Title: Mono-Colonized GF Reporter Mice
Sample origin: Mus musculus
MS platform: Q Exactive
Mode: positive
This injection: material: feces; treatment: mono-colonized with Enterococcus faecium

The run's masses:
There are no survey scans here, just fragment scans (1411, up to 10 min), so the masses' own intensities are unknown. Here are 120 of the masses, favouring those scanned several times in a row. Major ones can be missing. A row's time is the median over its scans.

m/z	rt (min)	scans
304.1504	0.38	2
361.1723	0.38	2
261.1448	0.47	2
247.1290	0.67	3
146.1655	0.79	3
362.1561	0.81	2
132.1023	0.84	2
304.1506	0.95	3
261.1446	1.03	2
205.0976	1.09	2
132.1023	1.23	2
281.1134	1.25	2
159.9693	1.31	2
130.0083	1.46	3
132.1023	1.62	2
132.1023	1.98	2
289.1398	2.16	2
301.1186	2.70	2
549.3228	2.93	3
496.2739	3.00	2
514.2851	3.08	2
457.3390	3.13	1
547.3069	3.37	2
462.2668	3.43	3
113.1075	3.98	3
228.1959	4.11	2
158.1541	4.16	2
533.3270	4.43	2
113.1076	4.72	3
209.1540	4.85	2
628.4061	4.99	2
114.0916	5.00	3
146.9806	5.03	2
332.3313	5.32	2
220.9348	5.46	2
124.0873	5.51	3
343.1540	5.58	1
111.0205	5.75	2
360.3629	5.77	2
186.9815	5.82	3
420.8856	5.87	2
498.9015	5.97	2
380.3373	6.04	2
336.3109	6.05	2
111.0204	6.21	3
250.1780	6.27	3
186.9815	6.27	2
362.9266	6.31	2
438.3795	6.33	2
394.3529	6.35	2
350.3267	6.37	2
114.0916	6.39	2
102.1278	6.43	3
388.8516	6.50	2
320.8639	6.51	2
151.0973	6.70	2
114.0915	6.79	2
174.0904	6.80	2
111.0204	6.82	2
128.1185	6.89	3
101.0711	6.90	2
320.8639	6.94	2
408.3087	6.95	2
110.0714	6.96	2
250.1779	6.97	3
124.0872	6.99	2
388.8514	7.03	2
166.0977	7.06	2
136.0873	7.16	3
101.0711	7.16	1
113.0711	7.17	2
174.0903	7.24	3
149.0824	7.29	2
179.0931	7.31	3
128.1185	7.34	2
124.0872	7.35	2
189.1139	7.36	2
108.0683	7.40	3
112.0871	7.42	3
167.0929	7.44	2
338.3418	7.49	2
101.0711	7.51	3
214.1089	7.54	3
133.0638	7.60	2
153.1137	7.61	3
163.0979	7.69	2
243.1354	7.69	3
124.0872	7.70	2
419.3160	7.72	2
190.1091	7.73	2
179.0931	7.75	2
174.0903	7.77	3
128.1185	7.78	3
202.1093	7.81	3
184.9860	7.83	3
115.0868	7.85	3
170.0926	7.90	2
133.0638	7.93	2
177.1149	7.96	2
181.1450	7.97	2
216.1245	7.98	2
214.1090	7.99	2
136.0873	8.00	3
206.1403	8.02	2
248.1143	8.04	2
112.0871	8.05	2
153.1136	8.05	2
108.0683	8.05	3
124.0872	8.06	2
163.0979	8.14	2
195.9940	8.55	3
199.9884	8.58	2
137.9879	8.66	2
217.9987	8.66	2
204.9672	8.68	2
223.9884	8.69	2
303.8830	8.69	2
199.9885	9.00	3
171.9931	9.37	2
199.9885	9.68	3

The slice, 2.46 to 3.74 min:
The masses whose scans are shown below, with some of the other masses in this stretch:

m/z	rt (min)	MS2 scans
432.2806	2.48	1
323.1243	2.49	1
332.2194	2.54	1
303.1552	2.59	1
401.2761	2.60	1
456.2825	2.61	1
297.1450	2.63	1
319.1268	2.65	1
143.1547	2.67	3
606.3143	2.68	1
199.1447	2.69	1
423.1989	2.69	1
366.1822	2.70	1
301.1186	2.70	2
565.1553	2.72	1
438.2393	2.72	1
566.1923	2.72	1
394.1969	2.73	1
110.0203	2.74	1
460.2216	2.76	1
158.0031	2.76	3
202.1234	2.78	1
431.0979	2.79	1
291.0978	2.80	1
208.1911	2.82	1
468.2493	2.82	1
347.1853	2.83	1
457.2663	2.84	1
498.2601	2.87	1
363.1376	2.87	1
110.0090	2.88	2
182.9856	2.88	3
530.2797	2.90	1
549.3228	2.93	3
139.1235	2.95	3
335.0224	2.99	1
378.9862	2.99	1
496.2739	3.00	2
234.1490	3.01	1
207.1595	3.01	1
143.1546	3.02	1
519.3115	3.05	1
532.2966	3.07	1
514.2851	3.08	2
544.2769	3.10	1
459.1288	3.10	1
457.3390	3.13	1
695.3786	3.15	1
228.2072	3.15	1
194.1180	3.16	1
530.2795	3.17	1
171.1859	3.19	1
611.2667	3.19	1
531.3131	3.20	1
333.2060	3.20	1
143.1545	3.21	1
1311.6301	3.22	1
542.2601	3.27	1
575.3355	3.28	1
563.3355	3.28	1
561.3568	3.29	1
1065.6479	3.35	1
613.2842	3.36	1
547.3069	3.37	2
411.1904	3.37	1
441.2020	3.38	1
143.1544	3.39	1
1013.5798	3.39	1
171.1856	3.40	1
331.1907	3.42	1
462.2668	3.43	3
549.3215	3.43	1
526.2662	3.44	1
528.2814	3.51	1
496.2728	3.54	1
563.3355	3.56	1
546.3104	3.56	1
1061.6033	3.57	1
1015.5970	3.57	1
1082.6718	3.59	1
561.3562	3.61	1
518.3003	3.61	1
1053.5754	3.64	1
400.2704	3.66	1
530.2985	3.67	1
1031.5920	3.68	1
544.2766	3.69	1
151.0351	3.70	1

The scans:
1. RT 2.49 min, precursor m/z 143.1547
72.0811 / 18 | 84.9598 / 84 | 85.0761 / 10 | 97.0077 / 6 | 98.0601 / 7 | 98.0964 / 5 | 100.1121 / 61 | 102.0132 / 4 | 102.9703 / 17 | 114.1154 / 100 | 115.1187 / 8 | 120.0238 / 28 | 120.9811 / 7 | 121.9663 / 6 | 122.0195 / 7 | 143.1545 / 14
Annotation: Likely formula C8H18N2 ([M+H]+, ion C8H19N2+).

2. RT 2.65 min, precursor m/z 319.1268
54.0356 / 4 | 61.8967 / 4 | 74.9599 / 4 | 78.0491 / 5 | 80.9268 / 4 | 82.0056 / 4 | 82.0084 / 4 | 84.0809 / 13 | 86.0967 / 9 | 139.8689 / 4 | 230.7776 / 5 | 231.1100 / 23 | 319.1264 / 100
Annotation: Best ion formula, uncertain: C14H20N2NaO5+. A better scan would help confirm this.

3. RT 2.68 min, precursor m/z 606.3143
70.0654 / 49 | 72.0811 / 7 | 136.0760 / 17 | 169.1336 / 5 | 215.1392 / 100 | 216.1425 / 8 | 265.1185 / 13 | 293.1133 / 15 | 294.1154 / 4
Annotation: Likely formula C29H43N5O9 ([M+H]+, ion C29H44N5O9+). Class: Polypeptides.
Ranked candidates for C29H43N5O9 [M+H]+:
  0.20 CC(C)C(NC(=O)C1CCCN1C(=O)C(NC(=O)C(CCC(=O)O)NC(=O)C(N)Cc1ccc(O)cc1)C(C)C)C(=O)O (in silico)
  0.80 none of these

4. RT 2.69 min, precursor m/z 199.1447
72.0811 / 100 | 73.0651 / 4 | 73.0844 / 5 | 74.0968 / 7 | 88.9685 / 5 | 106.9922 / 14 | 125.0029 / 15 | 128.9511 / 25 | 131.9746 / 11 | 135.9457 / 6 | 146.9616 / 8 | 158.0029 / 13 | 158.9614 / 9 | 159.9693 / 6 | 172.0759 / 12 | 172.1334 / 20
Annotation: Neutral losses: HCN to 172.1334. Fragments: 172.1334 C9H18NO2+, 74.0968 C4H12N+, 73.0651 C4H9O+, 72.0811 C4H10N+. Best ion formula, uncertain: C10H19N2O2+.

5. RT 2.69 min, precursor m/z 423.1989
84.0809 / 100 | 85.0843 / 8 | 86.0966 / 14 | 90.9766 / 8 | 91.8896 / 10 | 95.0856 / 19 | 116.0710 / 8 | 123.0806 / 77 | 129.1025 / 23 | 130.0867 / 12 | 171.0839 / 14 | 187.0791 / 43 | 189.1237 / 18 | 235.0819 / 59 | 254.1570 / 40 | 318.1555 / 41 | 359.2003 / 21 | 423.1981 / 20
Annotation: Fragments: 123.0806 C8H11O+, 84.0809 C5H10N+. Likely formula C18H34N2O5S2 ([M+H]+, ion C18H35N2O5S2+). Class: Carboxylic acids and derivatives.

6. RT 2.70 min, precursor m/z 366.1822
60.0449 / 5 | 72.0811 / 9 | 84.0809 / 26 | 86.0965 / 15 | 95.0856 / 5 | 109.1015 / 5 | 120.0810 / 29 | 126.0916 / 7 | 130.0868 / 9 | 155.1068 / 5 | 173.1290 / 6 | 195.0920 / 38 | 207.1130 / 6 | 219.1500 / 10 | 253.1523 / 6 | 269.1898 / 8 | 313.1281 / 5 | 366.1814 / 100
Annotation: Likely formula C21H23N3O3 ([M+H]+, ion C21H24N3O3+). A better scan would help confirm this.
Ranked candidates for C21H23N3O3 [M+H]+:
  0.14 CC(=O)NC(CCCCNc1c2ccccc2nc2ccccc12)C(=O)O (in silico)
  0.86 none of these

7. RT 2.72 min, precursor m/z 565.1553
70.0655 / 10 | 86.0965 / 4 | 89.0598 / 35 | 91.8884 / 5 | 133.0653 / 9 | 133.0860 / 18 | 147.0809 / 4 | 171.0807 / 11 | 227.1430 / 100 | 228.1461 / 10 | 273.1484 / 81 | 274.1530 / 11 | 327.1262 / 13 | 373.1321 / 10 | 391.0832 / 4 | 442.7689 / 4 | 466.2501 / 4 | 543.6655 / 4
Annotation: Best ion formula, uncertain: C26H29O14+. A better scan would help confirm this.
Ranked candidates for C26H28O14 [M+H]+:
  0.14 Schaftoside, O=c1cc(-c2ccc(O)cc2)oc2c(C3OCC(O)C(O)C3O)c(O)c(C3OC(CO)C(O)C(O)C3O)c(O)c12
  0.03 Isoschaftoside, O=c1cc(-c2ccc(O)cc2)oc2c(C3OC(CO)C(O)C(O)C3O)c(O)c(C3OCC(O)C(O)C3O)c(O)c12
  0.83 none of these

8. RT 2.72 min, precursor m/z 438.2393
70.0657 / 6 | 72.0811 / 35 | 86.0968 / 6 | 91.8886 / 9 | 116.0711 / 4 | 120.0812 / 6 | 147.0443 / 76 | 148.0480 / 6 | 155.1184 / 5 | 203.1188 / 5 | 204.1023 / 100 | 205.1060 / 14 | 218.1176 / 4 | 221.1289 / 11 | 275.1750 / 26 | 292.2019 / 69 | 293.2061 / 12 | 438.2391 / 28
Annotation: Assigned product ions: 204.1023 C12H14NO2+, 147.0443 C9H7O2+. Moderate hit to Dicoumaroyl Spermidine, O=C(C=Cc1ccc(O)cc1)NCCCCNCCCNC(=O)C=Cc1ccc(O)cc1; C25H31N3O4 as [M+H]+. The formula is firmer than the structure.

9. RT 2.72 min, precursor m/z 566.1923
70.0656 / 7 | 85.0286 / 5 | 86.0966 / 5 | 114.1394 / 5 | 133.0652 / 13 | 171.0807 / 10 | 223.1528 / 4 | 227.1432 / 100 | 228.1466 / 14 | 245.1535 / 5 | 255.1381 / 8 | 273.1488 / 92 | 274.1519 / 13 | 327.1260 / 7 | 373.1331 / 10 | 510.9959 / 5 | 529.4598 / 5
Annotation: Low-mass fragments fit 70.0656 C4H8N+. Formula candidates: C32H28N3O7+, score 0.12.

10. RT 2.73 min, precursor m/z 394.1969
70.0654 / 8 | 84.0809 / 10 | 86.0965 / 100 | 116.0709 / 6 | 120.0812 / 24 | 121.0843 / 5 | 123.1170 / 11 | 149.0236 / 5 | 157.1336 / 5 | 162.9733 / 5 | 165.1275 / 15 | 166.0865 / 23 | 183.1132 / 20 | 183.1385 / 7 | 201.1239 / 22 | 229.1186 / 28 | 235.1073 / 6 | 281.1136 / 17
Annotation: Peaks explained: 229.1186 C10H17N2O4+, 201.1239 C9H17N2O3+, 183.1132 C9H15N2O2+, 166.0865 C9H12NO2+, 120.0812 C8H10N+, 86.0965 C5H12N+. Likely formula C19H27N3O6 ([M+H]+, ion C19H28N3O6+).

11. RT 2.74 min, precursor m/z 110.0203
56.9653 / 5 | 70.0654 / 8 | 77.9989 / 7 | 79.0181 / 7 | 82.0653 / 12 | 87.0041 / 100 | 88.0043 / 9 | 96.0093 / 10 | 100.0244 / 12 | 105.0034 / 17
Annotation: Likely inorganic or metal-containing ion.

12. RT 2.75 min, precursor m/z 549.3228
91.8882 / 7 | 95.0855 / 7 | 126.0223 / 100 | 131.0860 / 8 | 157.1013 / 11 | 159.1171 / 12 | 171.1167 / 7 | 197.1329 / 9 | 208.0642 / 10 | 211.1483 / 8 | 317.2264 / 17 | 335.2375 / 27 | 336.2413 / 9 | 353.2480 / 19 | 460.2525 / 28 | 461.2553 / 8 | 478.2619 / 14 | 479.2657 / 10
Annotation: Low-mass fragments fit 171.1167 C13H15+, 159.1171 C12H15+, 157.1013 C12H13+, 131.0860 C10H11+, 95.0855 C7H11+. Formula candidates: C26H49N2O8S+, score 0.13. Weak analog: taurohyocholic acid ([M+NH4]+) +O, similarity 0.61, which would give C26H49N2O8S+.

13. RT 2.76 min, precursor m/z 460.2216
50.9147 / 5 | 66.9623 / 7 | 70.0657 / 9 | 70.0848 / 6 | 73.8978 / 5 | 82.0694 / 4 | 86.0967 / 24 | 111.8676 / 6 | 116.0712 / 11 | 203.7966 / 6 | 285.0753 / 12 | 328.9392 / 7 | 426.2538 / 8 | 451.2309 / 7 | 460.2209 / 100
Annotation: Comes out with scan 8, and together they fit one molecule, C25H31N3O4, as [M+H]+ there and [M+Na]+ here. So this ion is probably C25H31N3NaO4+.

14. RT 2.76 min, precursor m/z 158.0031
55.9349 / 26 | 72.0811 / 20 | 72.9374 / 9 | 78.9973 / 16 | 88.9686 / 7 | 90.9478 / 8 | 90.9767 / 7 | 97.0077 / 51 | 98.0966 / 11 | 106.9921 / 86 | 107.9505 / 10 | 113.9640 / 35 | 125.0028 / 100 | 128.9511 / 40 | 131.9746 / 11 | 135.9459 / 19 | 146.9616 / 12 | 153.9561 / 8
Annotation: No annotation.

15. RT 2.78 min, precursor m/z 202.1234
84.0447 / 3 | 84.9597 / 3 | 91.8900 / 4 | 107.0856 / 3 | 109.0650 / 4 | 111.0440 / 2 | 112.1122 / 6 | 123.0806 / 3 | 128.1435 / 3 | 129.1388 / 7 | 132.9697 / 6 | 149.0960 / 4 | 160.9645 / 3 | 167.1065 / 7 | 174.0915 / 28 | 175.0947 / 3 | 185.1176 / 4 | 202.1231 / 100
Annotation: Neutral losses: C2H4 to 174.0915. Ion formula C13H16NO+; adduct and structure open. A better scan would help confirm this.
Ranked candidates:
  0.28 6-ethoxy-2,4-dimethylquinoline, CCOc1ccc2nc(C)cc(C)c2c1 as [M+H]+
  0.03 6-ethoxy-1,2-dimethylquinolin-1-ium, CCOc1ccc2c(ccc(C)[n+]2C)c1 as [M]+
  0.69 none of these

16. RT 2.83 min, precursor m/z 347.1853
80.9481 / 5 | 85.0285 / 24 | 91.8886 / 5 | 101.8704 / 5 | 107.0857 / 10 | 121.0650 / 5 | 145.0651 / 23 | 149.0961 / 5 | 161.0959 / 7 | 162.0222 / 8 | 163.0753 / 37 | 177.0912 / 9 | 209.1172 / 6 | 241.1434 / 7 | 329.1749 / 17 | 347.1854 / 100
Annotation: Ion formula C20H27O5+; adduct and structure open.

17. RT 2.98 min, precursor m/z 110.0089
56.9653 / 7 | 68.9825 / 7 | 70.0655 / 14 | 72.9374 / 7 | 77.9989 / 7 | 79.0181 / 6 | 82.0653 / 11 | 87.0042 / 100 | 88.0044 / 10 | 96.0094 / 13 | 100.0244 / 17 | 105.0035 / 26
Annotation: Likely magnesium adduct ion: MgC3H4NO2+.

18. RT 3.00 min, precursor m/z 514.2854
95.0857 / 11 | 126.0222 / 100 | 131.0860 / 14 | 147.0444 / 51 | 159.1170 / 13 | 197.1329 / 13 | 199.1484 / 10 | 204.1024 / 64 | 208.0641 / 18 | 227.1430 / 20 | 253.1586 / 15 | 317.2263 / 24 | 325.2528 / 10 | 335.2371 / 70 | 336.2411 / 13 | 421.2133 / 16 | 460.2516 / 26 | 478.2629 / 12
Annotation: Neutral losses: 2 H2O to 478.2629. Likely formula C26H43NO7S ([M+H]+, ion C26H44NO7S+). Class: Steroids and steroid derivatives.
Ranked candidates for C26H43NO7S [M+H]+:
  0.30 7-oxo-taurodeoxycholate, CC(CCC(=O)NCCS(=O)(=O)O)C1CCC2C3C(=O)CC4CC(O)CCC4(C)C3CC(O)C12C
  0.70 none of these

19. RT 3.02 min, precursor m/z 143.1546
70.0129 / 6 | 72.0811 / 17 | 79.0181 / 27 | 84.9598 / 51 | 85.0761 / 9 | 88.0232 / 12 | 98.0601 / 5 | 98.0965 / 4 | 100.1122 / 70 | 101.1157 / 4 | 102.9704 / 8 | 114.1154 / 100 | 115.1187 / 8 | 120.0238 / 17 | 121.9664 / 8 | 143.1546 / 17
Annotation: Likely formula C8H18N2 ([M+H]+, ion C8H19N2+).

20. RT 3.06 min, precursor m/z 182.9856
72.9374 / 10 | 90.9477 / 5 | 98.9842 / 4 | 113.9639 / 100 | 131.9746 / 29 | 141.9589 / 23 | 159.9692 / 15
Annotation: Likely inorganic or metal-containing ion.

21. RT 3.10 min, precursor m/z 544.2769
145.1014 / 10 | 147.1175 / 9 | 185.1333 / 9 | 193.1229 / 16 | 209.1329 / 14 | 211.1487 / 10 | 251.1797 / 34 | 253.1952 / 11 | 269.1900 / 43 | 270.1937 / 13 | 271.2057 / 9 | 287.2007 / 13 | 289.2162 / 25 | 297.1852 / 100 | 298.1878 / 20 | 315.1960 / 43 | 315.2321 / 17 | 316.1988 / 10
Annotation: Likely formula C26H38O11 ([M+NH4]+, ion C26H42NO11+).

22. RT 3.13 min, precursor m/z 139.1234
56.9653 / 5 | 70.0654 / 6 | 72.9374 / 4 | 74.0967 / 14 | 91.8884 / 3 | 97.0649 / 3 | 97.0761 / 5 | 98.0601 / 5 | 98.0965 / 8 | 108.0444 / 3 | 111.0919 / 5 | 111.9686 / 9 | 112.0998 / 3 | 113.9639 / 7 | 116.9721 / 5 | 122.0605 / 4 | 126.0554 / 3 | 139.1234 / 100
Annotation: Neutral losses: C2H4 to 111.0919, C3H6 to 97.0761. Best ion formula, uncertain: C8H15N2+. The call may need more than this one scan.

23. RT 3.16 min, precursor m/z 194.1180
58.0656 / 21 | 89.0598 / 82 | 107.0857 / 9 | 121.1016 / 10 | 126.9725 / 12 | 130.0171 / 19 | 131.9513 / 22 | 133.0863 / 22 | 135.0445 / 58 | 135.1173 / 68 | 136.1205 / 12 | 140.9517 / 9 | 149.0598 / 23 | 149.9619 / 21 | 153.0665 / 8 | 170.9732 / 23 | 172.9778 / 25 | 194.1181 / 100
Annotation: Neutral losses: C2H7N to 149.0598, C3H9N to 135.0445. Best ion formula, uncertain: C11H16NO2+. A better scan would help confirm this.

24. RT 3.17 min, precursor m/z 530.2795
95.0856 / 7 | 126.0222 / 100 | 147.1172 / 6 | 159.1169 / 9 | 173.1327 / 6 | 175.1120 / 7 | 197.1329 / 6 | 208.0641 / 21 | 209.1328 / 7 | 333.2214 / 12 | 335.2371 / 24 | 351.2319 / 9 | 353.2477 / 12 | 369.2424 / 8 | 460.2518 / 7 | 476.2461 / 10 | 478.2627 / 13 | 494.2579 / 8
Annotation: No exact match. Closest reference: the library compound, CC(CCC(=O)NCCS(=O)(=O)O)C1CCC2C3C=CC4CC(=O)CCC4(C)C3CC(O)C12C ([M+H]+ 496.2727), shifted by +34.0055 (+H2O2). Ion C26H44NO8S+, neutral C26H43NO8S. Treat the relationship as a lead only.

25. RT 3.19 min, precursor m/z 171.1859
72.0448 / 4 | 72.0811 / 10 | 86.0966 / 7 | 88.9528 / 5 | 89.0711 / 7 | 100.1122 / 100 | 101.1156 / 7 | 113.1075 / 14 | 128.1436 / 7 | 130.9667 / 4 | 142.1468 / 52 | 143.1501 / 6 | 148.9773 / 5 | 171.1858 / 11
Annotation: Assigned ions: 128.1436 C8H18N+, 113.1075 C6H13N2+, 100.1122 C6H14N+, 86.0966 C5H12N+, 72.0811 C4H10N+. Likely formula C10H22N2 ([M+H]+, ion C10H23N2+).
Ranked candidates for C10H22N2 [M+H]+:
  0.17 N,N,N',N'-tetraethylethene-1,2-diamine, CCN(C=CN(CC)CC)CC
  0.83 none of these

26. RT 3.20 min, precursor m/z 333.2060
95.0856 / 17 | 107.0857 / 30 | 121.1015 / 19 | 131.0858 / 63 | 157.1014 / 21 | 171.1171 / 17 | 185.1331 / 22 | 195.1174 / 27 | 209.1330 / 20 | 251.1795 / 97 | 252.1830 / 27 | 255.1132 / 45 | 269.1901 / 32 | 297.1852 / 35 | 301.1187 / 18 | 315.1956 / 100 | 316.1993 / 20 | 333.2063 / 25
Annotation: Ion formula C20H29O4+; adduct and structure open.

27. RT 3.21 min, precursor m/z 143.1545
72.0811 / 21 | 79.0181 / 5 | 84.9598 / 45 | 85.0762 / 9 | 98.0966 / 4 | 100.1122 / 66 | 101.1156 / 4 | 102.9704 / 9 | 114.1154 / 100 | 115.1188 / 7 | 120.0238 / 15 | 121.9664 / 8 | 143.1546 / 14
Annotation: Assigned product ions: 100.1122 C6H14N+, 98.0966 C6H12N+, 85.0762 C4H9N2+, 72.0811 C4H10N+. Likely formula C8H18N2 ([M+H]+, ion C8H19N2+).

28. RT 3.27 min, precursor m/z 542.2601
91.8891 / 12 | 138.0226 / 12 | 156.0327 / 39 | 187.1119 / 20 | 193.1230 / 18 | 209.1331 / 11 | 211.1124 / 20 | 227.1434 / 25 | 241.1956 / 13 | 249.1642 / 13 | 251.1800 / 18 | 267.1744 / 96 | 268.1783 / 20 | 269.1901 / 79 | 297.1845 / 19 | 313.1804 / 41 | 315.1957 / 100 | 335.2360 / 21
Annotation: Assigned ions: 315.1957 C20H27O3+, 313.1804 C20H25O3+, 269.1901 C19H25O+, 267.1744 C19H23O+. Likely formula C26H36O11 ([M+NH4]+, ion C26H40NO11+).

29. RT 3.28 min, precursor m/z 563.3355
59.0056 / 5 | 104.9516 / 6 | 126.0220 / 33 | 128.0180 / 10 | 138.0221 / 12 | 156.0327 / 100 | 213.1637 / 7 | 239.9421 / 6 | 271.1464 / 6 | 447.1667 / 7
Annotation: Best ion formula, uncertain: C27H51N2O8S+. A better scan would help confirm this.

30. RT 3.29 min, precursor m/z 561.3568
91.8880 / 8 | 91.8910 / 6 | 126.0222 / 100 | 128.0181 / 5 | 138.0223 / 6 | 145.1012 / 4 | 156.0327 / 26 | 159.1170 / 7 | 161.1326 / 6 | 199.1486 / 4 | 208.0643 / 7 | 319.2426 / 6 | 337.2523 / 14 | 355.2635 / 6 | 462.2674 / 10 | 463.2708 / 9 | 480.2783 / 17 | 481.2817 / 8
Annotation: Likely formula C28H49NO7S ([M+NH4]+, ion C28H53N2O7S+). Class: Steroids and steroid derivatives. A better scan would help confirm this.
Ranked candidates for C28H49NO7S [M+NH4]+:
  0.16 CCC1C(O)C2C3CCC(C(C)CCC(=O)NCCS(=O)(=O)O)C3(C)CC(O)C2C2(C)CCC(O)CC12
  0.05 CCOC1CC2CC(O)CCC2(C)C2CC(O)C3(C)C(C(C)CCC(=O)NCCS(=O)(=O)O)CCC3C12 (in silico)
  0.04 CCOC1CCC2(C)C(C1)CC(O)C1C2CC(O)C2(C)C(C(C)CCC(=O)NCCS(=O)(=O)O)CCC12 (in silico)
  0.75 none of these

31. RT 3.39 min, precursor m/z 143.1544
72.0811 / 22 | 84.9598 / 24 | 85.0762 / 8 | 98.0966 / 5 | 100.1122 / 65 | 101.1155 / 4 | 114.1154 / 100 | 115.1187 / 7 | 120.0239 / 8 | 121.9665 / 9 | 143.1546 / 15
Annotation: Likely formula C8H18N2 ([M+H]+, ion C8H19N2+).

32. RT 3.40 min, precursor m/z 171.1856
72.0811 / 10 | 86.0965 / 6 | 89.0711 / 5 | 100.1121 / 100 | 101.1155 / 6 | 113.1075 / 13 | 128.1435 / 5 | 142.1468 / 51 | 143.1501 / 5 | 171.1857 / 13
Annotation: Likely formula C10H22N2 ([M+H]+, ion C10H23N2+).
Ranked candidates for C10H22N2 [M+H]+:
  0.17 N,N,N',N'-tetraethylethene-1,2-diamine, CCN(C=CN(CC)CC)CC
  0.83 none of these

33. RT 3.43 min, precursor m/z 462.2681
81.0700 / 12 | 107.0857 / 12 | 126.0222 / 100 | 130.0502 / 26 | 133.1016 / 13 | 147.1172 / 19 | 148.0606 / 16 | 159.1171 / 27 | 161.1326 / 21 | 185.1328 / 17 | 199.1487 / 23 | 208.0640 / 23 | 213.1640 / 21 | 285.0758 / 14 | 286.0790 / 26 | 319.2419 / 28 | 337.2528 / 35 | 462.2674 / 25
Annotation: Best ion formula, uncertain: C26H40NO4S+.

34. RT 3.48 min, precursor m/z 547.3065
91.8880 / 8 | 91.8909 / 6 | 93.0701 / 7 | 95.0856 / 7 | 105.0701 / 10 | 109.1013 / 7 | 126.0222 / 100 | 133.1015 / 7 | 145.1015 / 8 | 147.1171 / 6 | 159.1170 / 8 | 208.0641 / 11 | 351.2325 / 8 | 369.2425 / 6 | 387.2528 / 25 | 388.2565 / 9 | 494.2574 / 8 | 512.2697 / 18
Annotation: Neutral losses: H2O + NH3 to 512.2697. Likely formula C26H43NO8S ([M+NH4]+, ion C26H47N2O8S+). A better scan would help confirm this.

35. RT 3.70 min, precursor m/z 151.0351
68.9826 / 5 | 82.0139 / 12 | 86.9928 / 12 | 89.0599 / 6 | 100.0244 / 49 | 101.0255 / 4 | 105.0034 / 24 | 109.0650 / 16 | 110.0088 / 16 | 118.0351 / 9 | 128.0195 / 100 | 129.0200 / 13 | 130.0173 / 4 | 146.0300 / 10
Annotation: Likely magnesium adduct ion: MgC5H7N2O2+.

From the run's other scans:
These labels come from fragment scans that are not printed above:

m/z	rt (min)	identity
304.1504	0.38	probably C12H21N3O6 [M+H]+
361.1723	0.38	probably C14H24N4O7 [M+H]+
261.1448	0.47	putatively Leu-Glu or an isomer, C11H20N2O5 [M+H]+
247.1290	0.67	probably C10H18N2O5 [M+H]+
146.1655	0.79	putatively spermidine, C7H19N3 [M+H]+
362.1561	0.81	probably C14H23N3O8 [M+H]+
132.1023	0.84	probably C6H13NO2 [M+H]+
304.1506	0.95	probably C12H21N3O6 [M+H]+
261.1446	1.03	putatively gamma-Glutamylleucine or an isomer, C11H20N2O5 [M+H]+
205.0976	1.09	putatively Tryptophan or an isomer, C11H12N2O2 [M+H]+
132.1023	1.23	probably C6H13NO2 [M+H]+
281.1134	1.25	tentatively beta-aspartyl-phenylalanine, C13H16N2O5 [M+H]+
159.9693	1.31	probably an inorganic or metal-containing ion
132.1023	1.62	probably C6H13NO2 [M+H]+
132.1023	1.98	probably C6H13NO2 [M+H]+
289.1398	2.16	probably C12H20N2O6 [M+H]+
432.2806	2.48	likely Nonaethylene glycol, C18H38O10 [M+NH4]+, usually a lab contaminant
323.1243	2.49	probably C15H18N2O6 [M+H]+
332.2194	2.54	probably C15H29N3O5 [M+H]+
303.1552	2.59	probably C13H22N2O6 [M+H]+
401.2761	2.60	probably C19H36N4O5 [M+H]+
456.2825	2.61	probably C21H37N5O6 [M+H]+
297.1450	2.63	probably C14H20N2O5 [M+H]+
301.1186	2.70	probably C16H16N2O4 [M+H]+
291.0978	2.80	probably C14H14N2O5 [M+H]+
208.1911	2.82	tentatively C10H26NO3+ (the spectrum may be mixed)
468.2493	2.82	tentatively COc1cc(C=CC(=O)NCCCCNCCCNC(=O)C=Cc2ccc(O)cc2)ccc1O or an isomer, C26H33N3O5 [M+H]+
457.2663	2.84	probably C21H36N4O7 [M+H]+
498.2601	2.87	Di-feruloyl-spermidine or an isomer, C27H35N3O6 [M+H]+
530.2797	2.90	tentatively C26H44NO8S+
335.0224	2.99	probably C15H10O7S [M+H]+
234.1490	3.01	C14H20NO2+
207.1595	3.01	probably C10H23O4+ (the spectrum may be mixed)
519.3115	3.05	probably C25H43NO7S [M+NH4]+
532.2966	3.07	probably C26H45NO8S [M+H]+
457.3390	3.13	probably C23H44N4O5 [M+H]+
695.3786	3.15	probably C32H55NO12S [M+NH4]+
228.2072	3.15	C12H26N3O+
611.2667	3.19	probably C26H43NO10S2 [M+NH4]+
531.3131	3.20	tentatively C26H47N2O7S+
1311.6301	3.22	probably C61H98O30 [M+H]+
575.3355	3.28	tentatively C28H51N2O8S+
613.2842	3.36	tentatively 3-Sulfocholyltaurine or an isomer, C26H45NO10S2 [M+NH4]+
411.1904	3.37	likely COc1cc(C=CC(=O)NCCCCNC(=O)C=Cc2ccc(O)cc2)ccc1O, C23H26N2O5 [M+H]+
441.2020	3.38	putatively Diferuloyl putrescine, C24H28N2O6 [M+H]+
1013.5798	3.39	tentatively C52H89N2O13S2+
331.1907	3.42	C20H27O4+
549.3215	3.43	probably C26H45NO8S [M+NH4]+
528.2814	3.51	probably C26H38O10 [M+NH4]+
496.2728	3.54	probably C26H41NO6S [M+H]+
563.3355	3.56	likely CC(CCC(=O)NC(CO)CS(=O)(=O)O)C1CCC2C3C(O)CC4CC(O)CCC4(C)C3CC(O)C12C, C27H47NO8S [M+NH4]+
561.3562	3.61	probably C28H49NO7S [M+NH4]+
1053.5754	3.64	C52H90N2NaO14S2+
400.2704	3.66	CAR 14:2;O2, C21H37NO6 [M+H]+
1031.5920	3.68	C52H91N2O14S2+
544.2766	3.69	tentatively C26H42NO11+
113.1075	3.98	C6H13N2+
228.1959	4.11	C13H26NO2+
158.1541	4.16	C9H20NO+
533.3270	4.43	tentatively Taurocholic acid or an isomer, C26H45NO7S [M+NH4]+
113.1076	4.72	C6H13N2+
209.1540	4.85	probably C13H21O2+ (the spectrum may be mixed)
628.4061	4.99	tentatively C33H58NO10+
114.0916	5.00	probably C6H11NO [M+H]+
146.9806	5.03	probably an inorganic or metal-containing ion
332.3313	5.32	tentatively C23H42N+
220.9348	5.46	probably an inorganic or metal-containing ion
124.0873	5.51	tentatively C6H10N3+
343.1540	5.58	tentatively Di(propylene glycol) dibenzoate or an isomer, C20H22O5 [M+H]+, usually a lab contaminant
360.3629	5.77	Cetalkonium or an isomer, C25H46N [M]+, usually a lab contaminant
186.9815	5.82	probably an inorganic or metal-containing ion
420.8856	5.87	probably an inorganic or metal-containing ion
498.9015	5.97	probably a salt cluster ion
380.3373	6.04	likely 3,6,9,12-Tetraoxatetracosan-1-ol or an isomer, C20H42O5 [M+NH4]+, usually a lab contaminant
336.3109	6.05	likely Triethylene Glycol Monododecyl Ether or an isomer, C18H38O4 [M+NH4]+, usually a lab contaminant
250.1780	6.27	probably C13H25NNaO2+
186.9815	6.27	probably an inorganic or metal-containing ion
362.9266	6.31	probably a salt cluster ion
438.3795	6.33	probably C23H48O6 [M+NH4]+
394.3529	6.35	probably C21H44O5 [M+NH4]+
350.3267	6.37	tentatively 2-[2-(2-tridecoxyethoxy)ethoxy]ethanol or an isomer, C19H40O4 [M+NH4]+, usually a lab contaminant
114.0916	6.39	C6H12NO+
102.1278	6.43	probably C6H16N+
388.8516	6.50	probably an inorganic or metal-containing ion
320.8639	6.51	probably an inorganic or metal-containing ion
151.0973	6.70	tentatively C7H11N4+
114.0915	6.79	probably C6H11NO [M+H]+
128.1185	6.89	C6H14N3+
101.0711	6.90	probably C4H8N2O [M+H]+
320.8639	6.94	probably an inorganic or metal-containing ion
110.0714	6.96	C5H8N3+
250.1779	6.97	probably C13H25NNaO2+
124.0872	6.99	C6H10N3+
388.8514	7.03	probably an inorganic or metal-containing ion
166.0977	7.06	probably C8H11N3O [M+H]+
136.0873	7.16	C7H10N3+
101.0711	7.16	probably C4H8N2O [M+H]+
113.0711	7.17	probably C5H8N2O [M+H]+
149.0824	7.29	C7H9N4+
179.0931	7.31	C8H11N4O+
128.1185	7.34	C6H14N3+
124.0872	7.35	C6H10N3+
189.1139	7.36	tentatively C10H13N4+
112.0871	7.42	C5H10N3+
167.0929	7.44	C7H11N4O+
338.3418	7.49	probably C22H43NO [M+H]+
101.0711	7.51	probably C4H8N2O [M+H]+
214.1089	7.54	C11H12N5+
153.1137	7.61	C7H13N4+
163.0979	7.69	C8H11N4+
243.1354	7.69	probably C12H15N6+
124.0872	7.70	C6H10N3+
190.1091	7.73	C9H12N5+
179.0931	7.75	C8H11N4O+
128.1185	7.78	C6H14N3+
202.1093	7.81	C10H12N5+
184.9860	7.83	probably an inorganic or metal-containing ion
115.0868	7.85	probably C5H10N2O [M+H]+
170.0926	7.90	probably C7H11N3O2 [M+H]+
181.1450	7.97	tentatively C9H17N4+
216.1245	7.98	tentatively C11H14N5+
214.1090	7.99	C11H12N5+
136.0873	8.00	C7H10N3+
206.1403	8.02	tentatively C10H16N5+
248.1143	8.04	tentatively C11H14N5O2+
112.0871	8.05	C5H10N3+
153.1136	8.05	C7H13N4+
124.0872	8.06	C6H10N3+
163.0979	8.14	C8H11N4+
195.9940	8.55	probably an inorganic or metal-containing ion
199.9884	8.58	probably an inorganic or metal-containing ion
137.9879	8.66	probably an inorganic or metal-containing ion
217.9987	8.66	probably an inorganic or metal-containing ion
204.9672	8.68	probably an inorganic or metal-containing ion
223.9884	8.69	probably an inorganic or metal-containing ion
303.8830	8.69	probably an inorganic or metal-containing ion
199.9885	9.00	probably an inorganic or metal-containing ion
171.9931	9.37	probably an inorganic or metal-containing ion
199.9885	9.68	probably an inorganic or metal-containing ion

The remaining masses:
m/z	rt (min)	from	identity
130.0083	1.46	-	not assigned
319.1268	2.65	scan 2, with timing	probably [M+Na]+ of the molecule that gives 297.1450 (C14H20N2O5)
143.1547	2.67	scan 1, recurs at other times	probably C8H18N2 [M+H]+ (perhaps background, or a peak's tail)
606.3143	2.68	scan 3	probably C29H43N5O9 [M+H]+
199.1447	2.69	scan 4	tentatively C10H19N2O2+
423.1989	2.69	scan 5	probably C18H34N2O5S2 [M+H]+
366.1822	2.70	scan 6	probably C21H23N3O3 [M+H]+
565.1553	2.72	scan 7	tentatively C26H29O14+
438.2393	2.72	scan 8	tentatively Dicoumaroyl Spermidine or an isomer, C25H31N3O4 [M+H]+
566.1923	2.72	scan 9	not assigned
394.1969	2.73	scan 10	probably C19H27N3O6 [M+H]+
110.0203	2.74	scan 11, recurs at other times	probably an inorganic or metal-containing ion (perhaps background, or a peak's tail)
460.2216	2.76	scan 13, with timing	probably [M+Na]+ of the molecule that gives 438.2393 (tentatively Dicoumaroyl Spermidine or an isomer)
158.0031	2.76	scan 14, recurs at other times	not assigned (perhaps background, or a peak's tail)
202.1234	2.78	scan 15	probably C13H16NO+
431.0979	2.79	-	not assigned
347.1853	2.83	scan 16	C20H27O5+
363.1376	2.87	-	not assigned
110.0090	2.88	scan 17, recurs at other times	probably a magnesium adduct ion (perhaps background, or a peak's tail)
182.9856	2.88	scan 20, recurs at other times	probably an inorganic or metal-containing ion (perhaps background, or a peak's tail)
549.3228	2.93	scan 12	not assigned
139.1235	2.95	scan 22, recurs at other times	tentatively C8H15N2+ (perhaps background, or a peak's tail)
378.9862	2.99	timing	probably [M+2Na-H]+ of the molecule that gives 335.0224 (C15H10O7S)
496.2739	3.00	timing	probably [M+H-2H2O]+ of the molecule that gives 532.2966 (C26H45NO8S)
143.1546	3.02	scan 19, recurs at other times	probably C8H18N2 [M+H]+ (perhaps background, or a peak's tail)
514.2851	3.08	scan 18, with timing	probably [M+H-H2O]+ of the molecule that gives 532.2966 (C26H45NO8S)
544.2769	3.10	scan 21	probably C26H38O11 [M+NH4]+
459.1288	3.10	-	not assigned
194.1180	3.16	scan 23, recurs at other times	tentatively C11H16NO2+ (perhaps background, or a peak's tail)
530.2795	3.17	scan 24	probably C26H43NO8S [M+H]+
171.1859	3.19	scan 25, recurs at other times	probably C10H22N2 [M+H]+ (perhaps background, or a peak's tail)
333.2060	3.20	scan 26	C20H29O4+
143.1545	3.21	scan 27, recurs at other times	probably C8H18N2 [M+H]+ (perhaps background, or a peak's tail)
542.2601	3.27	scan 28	probably C26H36O11 [M+NH4]+
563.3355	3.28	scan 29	tentatively C27H51N2O8S+
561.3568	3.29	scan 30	probably C28H49NO7S [M+NH4]+
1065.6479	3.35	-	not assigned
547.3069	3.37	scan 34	probably C26H43NO8S [M+NH4]+
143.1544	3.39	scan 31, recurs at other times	probably C8H18N2 [M+H]+ (perhaps background, or a peak's tail)
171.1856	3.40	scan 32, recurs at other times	probably C10H22N2 [M+H]+ (perhaps background, or a peak's tail)
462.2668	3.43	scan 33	tentatively C26H40NO4S+
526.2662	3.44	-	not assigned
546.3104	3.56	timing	probably [M+H]+ of the molecule that gives 563.3355 (C27H47NO8S)
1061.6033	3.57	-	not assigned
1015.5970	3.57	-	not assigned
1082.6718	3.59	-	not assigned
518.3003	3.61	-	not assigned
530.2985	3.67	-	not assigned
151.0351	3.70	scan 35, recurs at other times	probably a magnesium adduct ion (perhaps background, or a peak's tail)
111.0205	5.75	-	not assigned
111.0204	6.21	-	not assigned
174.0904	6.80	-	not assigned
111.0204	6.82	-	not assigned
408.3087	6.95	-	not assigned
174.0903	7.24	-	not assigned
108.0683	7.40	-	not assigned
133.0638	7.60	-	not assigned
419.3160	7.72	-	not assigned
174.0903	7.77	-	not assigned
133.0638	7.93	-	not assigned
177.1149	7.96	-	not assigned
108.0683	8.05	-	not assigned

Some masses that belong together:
- At 2.63 min, 2 masses probably come from one molecule, C14H20N2O5: 297.1450 [M+H]+ and 319.1268 [M+Na]+.
- At 2.72 min, 2 masses probably come from one molecule, tentatively Dicoumaroyl Spermidine or an isomer (C25H31N3O4): 438.2393 [M+H]+ and 460.2216 [M+Na]+.
- At 2.99 min, 2 masses probably come from one molecule, C15H10O7S: 335.0224 [M+H]+ and 378.9862 [M+2Na-H]+.
- At 3.07 min, 3 masses probably come from one molecule, C26H45NO8S: 532.2966 [M+H]+, 514.2851 [M+H-H2O]+ and 496.2739 [M+H-2H2O]+.
- At 3.56 min, 2 masses probably come from one molecule, likely CC(CCC(=O)NC(CO)CS(=O)(=O)O)C1CCC2C3C(O)CC4CC(O)CCC4(C)C3CC(O)C12C (C27H47NO8S): 563.3355 [M+NH4]+ and 546.3104 [M+H]+.